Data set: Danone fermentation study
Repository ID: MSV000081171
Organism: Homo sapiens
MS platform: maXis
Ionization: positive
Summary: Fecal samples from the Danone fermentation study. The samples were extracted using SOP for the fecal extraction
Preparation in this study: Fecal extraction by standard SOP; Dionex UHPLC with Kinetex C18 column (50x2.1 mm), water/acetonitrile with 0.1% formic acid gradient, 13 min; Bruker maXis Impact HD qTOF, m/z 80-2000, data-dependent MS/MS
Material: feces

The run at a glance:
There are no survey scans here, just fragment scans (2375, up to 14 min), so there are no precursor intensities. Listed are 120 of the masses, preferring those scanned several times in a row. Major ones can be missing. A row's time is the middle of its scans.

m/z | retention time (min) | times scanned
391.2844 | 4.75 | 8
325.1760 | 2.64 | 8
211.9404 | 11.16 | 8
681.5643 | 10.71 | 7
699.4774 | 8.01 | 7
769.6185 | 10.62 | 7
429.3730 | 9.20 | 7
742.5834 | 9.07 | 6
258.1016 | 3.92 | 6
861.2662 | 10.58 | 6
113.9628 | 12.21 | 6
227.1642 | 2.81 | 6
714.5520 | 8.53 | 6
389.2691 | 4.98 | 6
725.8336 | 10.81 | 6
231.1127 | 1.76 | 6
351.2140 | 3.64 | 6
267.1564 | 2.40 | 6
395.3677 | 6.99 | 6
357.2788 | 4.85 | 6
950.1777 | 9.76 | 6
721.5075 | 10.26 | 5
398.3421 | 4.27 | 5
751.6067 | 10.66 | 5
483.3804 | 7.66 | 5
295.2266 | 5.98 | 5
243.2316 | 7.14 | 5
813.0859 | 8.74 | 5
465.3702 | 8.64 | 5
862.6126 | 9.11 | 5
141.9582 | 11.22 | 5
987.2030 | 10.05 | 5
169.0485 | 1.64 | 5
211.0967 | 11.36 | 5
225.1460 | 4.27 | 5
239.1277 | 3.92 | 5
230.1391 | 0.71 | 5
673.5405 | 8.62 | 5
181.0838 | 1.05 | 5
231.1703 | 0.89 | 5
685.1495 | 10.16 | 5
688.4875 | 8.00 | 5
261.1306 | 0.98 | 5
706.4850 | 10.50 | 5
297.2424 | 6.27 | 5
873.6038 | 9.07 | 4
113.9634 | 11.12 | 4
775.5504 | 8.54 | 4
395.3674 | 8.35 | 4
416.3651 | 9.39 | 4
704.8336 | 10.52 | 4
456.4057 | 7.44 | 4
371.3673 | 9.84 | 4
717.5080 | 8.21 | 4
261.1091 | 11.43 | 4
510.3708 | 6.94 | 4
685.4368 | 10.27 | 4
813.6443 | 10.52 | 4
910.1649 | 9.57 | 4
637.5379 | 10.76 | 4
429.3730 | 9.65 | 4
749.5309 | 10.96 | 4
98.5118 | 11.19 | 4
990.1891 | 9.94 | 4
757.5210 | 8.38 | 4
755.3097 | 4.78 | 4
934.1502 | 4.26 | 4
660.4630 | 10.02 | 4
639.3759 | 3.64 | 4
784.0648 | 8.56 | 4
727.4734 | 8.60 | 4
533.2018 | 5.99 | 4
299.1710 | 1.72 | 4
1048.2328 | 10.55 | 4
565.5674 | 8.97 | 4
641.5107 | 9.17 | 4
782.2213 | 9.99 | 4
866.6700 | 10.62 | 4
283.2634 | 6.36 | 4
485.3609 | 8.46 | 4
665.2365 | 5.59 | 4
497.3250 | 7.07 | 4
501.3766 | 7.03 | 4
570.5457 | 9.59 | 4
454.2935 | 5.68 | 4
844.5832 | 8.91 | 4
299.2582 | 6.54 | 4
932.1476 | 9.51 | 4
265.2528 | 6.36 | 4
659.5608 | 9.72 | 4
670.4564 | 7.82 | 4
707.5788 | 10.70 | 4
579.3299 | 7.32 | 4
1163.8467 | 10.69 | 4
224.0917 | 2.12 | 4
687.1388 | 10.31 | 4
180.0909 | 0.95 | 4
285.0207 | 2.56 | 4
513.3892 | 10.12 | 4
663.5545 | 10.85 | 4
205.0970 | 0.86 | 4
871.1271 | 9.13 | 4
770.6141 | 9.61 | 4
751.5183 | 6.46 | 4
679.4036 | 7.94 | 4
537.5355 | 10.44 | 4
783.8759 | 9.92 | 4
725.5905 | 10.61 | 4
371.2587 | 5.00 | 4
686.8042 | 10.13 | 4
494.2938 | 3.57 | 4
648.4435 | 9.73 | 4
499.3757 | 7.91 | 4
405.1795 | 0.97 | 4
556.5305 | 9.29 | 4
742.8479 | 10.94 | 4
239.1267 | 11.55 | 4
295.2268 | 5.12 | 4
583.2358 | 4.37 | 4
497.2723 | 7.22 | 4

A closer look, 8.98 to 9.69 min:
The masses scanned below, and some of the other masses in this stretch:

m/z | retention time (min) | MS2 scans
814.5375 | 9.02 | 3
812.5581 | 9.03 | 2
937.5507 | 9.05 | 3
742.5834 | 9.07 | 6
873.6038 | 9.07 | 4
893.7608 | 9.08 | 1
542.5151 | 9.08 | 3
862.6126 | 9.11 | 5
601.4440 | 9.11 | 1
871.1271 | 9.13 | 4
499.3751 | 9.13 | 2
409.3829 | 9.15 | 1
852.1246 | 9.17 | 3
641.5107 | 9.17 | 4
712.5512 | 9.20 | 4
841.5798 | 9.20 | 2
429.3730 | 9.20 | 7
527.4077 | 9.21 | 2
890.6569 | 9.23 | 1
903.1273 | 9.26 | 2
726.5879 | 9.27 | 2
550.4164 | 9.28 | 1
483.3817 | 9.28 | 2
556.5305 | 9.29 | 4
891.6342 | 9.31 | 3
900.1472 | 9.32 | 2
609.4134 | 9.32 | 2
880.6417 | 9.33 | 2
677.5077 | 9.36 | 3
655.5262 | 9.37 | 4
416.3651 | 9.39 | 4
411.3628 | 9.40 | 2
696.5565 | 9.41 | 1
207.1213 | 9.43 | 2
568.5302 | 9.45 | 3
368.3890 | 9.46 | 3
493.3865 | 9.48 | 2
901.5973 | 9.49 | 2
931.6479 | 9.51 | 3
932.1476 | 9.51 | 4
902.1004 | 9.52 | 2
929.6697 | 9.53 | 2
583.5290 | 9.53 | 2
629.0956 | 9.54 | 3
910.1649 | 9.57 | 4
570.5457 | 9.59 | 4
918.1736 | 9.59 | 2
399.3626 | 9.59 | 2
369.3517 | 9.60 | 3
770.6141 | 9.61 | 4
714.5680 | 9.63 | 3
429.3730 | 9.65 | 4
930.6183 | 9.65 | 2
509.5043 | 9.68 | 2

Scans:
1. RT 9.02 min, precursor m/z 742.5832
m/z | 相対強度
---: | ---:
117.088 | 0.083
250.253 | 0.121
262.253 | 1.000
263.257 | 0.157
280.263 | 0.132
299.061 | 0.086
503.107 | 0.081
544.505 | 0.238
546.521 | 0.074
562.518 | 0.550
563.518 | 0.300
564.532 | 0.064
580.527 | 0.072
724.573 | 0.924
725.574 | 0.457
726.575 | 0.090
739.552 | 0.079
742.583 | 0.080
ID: Likely formula C42H79NO9 ([M+H]+, ion C42H80NO9+). Likely class: Sphingolipids.
Peaks:
- m/z 250.253 C17H32N+
- m/z 262.253 C18H32N+
- m/z 280.263 C18H34NO+
- m/z 562.518 C36H68NO3+
- m/z 563.518 C40H67O+
- m/z 564.532 C36H70NO3+
- m/z 580.527 C36H70NO4+
- m/z 724.573 C42H78NO8+ loss of H2O
- m/z 742.583 C42H80NO9+ (precursor)

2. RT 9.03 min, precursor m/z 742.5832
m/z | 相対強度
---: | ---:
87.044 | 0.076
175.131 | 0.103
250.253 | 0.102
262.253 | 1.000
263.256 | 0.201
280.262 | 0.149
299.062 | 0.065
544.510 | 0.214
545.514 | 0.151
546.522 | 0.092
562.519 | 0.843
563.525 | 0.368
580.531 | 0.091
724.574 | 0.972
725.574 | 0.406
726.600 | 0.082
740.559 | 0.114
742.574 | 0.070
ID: Likely formula C42H79NO9 ([M+H]+, ion C42H80NO9+). Likely class: Sphingolipids.
Peaks:
- m/z 87.044 C4H7O2+
- m/z 250.253 C17H32N+
- m/z 262.253 C18H32N+
- m/z 544.510 C36H66NO2+
- m/z 545.514 C33H69O5+
- m/z 546.522 C36H68NO2+
- m/z 562.519 C36H68NO3+
- m/z 580.531 C36H70NO4+
- m/z 724.574 C42H78NO8+ loss of H2O
- m/z 742.574 C42H80NO9+ (precursor)

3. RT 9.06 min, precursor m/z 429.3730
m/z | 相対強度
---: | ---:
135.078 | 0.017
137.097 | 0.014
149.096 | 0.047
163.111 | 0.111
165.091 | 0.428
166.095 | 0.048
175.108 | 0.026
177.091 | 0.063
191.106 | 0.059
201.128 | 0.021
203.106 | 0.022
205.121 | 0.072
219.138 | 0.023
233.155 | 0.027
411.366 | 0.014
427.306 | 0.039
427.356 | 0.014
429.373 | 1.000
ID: The ion is C29H49O2+. Likely class: Prenol lipids.
Ranked candidates for C29H48O2 [M+H]+:
- Cc1c(C)c2c(c(C)c1O)CCC(C)(C=CCC(C)CCCC(C)CCCC(C)C)O2 (0.26)
- none of these (0.74)
Peaks:
- m/z 149.096 C10H13O+
- m/z 163.111 C11H15O+
- m/z 165.091 C10H13O2+
- m/z 177.091 C11H13O2+
- m/z 191.106 C12H15O2+
- m/z 201.128 C14H17O+
- m/z 203.106 C13H15O2+
- m/z 205.121 C13H17O2+
- m/z 219.138 C14H19O2+
- m/z 429.373 C29H49O2+ (precursor)

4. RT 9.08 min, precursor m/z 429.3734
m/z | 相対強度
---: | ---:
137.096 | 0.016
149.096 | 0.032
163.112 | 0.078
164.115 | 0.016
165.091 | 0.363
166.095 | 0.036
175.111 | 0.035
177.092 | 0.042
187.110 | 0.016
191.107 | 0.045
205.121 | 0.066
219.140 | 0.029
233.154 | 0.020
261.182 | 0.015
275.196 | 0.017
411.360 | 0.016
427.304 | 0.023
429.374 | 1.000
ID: The ion is C29H49O2+. Likely class: Prenol lipids.
Ranked candidates:
- Cc1c(C)c2c(c(C)c1O)C=CC(C)(CCCC(C)CCCC(C)CCCC(C)C)O2 as [M+H]+ (0.12)
- Tocopherylquinone, CC1=C(C)C(=O)C(CCC(C)(O)CCCC(C)CCCC(C)CCCC(C)C)=C(C)C1=O as [M+H-H2O]+ (0.09)
- Cc1c(C)c2c(c(C)c1O)CCC(C)(CCCC(C)CCCC(C)CCCC(C)(C)O)O2 as [M+H-H2O]+ (0.04)
- 13-hydroxy-alpha-tocopherol, Cc1c(C)c2c(c(C)c1O)CCC(C)(CCCC(C)CCCC(C)CCCC(C)CO)O2 as [M+H-H2O]+ (0.03)
- none of these (0.72)
Peaks:
- m/z 137.096 C9H13O+
- m/z 149.096 C10H13O+
- m/z 163.112 C11H15O+
- m/z 165.091 C10H13O2+
- m/z 175.111 C12H15O+
- m/z 177.092 C11H13O2+
- m/z 191.107 C12H15O2+
- m/z 205.121 C13H17O2+
- m/z 411.360 C29H47O+ loss of H2O
- m/z 429.374 C29H49O2+ (precursor)

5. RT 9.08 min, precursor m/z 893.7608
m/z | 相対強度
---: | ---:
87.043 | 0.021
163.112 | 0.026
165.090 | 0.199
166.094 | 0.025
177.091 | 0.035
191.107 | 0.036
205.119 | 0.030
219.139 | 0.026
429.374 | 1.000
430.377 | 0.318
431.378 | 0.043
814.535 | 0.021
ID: The ion is C58H101O6+.
Peaks:
- m/z 165.090 C10H13O2+
- m/z 429.374 C29H49O2+

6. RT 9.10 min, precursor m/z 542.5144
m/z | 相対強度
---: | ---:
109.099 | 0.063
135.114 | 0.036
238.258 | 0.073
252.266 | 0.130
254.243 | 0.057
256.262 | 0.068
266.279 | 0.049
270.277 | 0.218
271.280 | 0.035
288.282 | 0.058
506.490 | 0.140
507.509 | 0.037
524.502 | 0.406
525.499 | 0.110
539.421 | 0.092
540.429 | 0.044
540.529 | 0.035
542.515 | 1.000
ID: The ion is C33H68NO4+. This scan alone may not settle the call.

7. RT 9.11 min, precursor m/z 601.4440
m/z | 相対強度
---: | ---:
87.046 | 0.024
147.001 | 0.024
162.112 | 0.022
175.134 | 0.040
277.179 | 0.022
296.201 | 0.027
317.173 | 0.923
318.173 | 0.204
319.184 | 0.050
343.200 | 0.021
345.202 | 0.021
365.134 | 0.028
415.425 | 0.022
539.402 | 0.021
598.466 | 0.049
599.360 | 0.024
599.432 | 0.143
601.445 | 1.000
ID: Best ion formula, uncertain: C37H61O6+. This scan alone may not settle the call.

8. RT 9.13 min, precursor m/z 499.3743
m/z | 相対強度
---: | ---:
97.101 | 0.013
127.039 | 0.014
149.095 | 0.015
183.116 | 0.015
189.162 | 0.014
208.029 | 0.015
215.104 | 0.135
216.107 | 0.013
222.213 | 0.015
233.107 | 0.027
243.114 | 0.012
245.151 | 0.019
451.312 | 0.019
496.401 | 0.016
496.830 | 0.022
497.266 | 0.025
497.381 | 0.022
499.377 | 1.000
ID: Best ion formula, uncertain: C30H52NaO4+. This scan alone may not settle the call.
Peaks:
- m/z 97.101 C7H13+
- m/z 127.039 C6H7O3+
- m/z 183.116 C14H15+
- m/z 215.104 C12H16NaO2+
- m/z 245.151 C14H22NaO2+
- m/z 499.377 C30H52NaO4+ (precursor)

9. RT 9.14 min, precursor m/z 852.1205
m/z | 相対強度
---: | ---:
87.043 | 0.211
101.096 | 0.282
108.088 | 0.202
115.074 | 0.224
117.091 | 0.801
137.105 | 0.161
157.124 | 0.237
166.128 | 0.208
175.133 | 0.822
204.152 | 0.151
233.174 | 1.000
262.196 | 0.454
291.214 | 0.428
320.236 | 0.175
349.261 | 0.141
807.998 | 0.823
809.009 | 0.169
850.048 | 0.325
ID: Small ions: 117.091 C6H13O2+, 87.043 C4H7O2+.

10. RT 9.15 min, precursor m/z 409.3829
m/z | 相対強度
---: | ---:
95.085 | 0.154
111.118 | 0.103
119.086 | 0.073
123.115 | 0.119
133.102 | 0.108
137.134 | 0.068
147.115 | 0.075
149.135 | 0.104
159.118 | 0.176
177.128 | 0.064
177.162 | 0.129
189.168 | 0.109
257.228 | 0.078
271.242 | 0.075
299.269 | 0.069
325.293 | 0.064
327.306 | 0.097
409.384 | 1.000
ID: Best ion formula, uncertain: C30H49+.

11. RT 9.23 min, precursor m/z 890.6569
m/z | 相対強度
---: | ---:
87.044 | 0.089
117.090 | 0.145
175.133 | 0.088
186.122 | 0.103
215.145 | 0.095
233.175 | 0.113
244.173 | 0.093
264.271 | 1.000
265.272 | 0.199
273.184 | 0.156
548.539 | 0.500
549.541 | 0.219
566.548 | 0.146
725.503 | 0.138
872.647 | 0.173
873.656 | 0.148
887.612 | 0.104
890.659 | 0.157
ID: The ion is C48H92NO13+.

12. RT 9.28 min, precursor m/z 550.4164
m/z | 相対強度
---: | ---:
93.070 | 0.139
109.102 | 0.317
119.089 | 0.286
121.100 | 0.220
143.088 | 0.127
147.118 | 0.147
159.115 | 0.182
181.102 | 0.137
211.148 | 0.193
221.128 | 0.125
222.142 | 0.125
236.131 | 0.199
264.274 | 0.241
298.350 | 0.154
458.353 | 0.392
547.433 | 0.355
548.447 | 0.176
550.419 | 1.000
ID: Small ions: 93.070 C7H9+.

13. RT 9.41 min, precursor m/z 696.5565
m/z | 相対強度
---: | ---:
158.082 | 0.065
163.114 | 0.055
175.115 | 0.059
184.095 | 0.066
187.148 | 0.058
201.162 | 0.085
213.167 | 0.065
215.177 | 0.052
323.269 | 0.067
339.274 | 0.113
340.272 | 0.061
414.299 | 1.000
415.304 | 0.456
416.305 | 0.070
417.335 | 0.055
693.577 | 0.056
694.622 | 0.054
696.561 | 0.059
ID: The ion is C44H74NO5+. Likely class: Steroids and steroid derivatives.
Peaks:
- m/z 187.148 C14H19+
- m/z 414.299 C26H40NO3+
- m/z 417.335 C27H45O3+
- m/z 696.561 C44H74NO5+ (precursor)

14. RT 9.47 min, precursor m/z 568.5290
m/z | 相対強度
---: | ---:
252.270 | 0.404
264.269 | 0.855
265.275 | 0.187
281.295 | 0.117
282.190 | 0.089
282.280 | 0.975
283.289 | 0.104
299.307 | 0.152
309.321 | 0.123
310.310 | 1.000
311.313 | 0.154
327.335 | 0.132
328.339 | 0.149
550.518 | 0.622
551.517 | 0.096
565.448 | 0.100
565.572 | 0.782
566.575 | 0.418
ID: Likely formula C35H69NO4 ([M+H]+, ion C35H70NO4+).
Peaks:
- m/z 264.269 C18H34N+
- m/z 282.280 C18H36NO+
- m/z 310.310 C20H40NO+
- m/z 550.518 C35H68NO3+ loss of H2O

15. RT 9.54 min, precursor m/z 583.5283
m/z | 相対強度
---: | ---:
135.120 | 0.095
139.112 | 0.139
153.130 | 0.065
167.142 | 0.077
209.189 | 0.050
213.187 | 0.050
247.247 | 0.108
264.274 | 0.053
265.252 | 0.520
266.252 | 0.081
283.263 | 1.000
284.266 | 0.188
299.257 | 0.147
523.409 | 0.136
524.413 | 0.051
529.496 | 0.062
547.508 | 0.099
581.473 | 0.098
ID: Likely formula C36H70O5 ([M+H]+, ion C36H71O5+). Likely class: Fatty Acyls. This scan alone may not settle the call.
Ranked candidates for C36H70O5 [M+H]+:
- 12-(12-hydroxyoctadecanoyloxy)octadecanoic acid, CCCCCCC(O)CCCCCCCCCCC(=O)OC(CCCCCC)CCCCCCCCCCC(=O)O (0.12)
- 12-(7-hydroxyoctadecanoyloxy)octadecanoic acid, CCCCCCCCCCCC(O)CCCCCC(=O)OC(CCCCCC)CCCCCCCCCCC(=O)O (0.07)
- none of these (0.81)
Peaks:
- m/z 139.112 C9H15O+
- m/z 167.142 C11H19O+
- m/z 209.189 C14H25O+
- m/z 265.252 C18H33O+
- m/z 283.263 C18H35O2+
- m/z 299.257 C18H35O3+
- m/z 529.496 C36H65O2+ loss of 3 H2O
- m/z 547.508 C36H67O3+ loss of 2 H2O

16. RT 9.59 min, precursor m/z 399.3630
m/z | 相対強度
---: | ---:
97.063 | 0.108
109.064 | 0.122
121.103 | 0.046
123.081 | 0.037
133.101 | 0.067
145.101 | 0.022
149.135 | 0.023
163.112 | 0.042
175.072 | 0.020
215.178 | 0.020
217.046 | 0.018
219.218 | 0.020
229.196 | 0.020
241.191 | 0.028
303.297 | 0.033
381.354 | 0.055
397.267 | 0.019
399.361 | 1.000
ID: Likely formula C28H46O ([M+H]+, ion C28H47O+).

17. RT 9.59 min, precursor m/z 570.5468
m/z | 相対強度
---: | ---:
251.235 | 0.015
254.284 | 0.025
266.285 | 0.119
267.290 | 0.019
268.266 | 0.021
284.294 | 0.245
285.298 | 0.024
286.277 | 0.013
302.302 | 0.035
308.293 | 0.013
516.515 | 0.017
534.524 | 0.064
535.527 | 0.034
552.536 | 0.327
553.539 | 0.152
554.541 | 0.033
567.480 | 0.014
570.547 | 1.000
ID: A weak lead: Cer 35:0;O3, C35H71NO4, [M+H]+.
Peaks:
- m/z 254.284 C17H36N+
- m/z 266.285 C18H36N+
- m/z 284.294 C18H38NO+
- m/z 516.515 C35H66NO+ loss of 3 H2O
- m/z 534.524 C35H68NO2+ loss of 2 H2O
- m/z 552.536 C35H70NO3+ loss of H2O
- m/z 570.547 C35H72NO4+ (precursor)

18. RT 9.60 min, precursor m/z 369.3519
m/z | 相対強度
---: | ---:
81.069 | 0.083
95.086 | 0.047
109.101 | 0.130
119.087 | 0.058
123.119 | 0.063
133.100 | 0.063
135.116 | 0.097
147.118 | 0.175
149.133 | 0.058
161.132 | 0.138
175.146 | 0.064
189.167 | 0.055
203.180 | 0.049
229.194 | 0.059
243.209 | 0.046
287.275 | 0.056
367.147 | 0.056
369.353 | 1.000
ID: The ion is C27H45+. May be an in-source fragment.

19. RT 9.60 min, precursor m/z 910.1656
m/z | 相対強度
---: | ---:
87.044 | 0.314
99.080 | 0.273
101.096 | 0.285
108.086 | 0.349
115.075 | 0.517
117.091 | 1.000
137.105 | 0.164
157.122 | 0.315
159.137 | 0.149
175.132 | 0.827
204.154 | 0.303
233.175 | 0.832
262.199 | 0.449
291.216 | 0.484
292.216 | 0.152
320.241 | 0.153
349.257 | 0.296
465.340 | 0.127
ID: Small ions: 159.137 C9H19O2+, 157.122 C9H17O2+, 117.091 C6H13O2+, 115.075 C6H11O2+, 101.096 C6H13O+, 87.044 C4H7O2+.

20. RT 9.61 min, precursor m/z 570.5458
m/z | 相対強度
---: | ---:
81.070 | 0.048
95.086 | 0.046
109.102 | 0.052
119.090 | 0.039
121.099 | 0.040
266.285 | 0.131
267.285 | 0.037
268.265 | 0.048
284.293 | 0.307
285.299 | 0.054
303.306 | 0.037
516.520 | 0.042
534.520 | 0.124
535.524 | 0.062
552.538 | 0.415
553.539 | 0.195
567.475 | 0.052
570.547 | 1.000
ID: The ion is C35H72NO4+. This scan alone may not settle the call.

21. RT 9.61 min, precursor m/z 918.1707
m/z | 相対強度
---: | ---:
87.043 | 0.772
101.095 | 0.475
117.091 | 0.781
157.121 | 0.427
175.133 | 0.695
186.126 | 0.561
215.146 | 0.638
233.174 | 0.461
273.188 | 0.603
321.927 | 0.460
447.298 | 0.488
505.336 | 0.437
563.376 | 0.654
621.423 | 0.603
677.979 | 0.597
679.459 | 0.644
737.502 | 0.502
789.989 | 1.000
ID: Small ions: 117.091 C6H13O2+.

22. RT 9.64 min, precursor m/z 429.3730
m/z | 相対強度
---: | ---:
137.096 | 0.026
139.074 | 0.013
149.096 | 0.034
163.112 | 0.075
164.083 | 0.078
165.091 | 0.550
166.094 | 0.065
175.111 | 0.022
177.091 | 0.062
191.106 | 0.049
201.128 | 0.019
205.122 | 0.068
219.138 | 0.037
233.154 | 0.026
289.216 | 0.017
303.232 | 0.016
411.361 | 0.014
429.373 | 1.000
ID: Likely formula C29H48O2 ([M+H]+, ion C29H49O2+). Likely class: Prenol lipids.
Peaks:
- m/z 137.096 C9H13O+
- m/z 149.096 C10H13O+
- m/z 163.112 C11H15O+
- m/z 164.083 C10H12O2+•
- m/z 165.091 C10H13O2+
- m/z 175.111 C12H15O+
- m/z 177.091 C11H13O2+
- m/z 191.106 C12H15O2+
- m/z 205.122 C13H17O2+
- m/z 219.138 C14H19O2+
- m/z 233.154 C15H21O2+
- m/z 429.373 C29H49O2+ (precursor)

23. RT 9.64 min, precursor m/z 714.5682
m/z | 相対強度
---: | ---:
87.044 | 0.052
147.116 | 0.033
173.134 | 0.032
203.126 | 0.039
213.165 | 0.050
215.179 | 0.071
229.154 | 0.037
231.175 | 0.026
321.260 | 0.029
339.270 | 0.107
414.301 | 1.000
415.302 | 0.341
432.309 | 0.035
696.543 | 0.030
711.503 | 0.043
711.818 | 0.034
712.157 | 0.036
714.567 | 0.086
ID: Likely formula C44H75NO6 ([M+H]+, ion C44H76NO6+). Likely class: Steroids and steroid derivatives. This scan alone may not settle the call.
Ranked candidates for C44H75NO6 [M+H]+:
- CCCCCCCCC=CCCCCCCCC(=O)OC1CCC2(C)C(CCC3C2CC(O)C2(C)C(C(C)CCC(=O)NCC(=O)O)CCC32)C1 (in silico) (0.12)
- none of these (0.88)
Peaks:
- m/z 87.044 C4H7O2+
- m/z 215.179 C16H23+
- m/z 414.301 C26H40NO3+
- m/z 714.567 C44H76NO6+ (precursor)

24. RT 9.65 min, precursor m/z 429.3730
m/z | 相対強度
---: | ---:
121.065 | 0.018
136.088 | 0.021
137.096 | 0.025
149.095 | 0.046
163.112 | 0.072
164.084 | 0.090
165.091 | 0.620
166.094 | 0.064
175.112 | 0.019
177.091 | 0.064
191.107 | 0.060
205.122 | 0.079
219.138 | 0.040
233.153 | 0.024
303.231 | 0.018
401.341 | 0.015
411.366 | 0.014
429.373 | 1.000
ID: Likely formula C29H48O2 ([M+H]+, ion C29H49O2+). Likely class: Prenol lipids.
Peaks:
- m/z 137.096 C9H13O+
- m/z 149.095 C10H13O+
- m/z 163.112 C11H15O+
- m/z 164.084 C10H12O2+•
- m/z 165.091 C10H13O2+
- m/z 177.091 C11H13O2+
- m/z 191.107 C12H15O2+
- m/z 205.122 C13H17O2+
- m/z 219.138 C14H19O2+
- m/z 429.373 C29H49O2+ (precursor)

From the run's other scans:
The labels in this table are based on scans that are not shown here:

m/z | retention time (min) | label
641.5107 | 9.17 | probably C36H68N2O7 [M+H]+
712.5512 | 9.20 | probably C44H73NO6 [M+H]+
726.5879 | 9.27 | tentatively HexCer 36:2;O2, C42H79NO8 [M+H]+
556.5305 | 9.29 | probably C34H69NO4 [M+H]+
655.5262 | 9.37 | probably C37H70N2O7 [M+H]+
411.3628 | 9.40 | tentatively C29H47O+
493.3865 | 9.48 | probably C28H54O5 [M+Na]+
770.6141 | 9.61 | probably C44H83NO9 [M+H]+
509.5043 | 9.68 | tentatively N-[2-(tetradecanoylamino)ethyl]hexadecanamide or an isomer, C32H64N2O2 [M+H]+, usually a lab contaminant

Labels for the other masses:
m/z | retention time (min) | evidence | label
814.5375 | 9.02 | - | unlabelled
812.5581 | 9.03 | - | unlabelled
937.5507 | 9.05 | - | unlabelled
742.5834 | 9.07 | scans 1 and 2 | probably C42H79NO9 [M+H]+
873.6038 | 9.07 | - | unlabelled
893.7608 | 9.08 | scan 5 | C58H101O6+
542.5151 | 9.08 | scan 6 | probably C33H68NO4+
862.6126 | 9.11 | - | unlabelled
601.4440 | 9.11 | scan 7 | tentatively C37H61O6+
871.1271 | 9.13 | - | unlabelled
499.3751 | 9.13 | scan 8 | tentatively C30H52NaO4+
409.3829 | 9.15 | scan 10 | tentatively C30H49+
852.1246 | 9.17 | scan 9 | unlabelled
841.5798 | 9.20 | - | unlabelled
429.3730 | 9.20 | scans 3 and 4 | C29H49O2+
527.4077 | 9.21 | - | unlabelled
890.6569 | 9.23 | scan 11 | probably C48H92NO13+
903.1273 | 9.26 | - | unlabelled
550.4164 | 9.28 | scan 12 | unlabelled
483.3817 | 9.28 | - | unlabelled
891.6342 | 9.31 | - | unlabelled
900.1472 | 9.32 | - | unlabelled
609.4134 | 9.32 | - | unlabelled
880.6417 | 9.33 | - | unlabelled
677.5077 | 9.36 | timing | probably [M+Na]+ of the molecule that gives 655.5262 (C37H70N2O7)
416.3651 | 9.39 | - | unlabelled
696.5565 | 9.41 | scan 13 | C44H74NO5+
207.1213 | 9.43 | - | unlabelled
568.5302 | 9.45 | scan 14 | probably C35H69NO4 [M+H]+
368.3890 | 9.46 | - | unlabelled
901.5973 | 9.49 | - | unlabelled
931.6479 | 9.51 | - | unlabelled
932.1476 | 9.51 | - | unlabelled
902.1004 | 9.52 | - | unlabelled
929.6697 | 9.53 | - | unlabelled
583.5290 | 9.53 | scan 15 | probably C36H70O5 [M+H]+
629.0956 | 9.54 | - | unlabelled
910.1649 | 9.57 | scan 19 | unlabelled
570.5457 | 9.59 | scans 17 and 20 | tentatively Cer 35:0;O3, C35H71NO4 [M+H]+
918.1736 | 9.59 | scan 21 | unlabelled
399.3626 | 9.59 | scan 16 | probably C28H46O [M+H]+
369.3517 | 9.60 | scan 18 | probably C27H45+
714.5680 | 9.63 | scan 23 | probably C44H75NO6 [M+H]+
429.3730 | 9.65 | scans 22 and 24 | probably C29H48O2 [M+H]+
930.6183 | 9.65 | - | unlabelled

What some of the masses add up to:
- At 9.37 min, 2 masses probably come from one molecule, C37H70N2O7: 655.5262 [M+H]+ and 677.5077 [M+Na]+.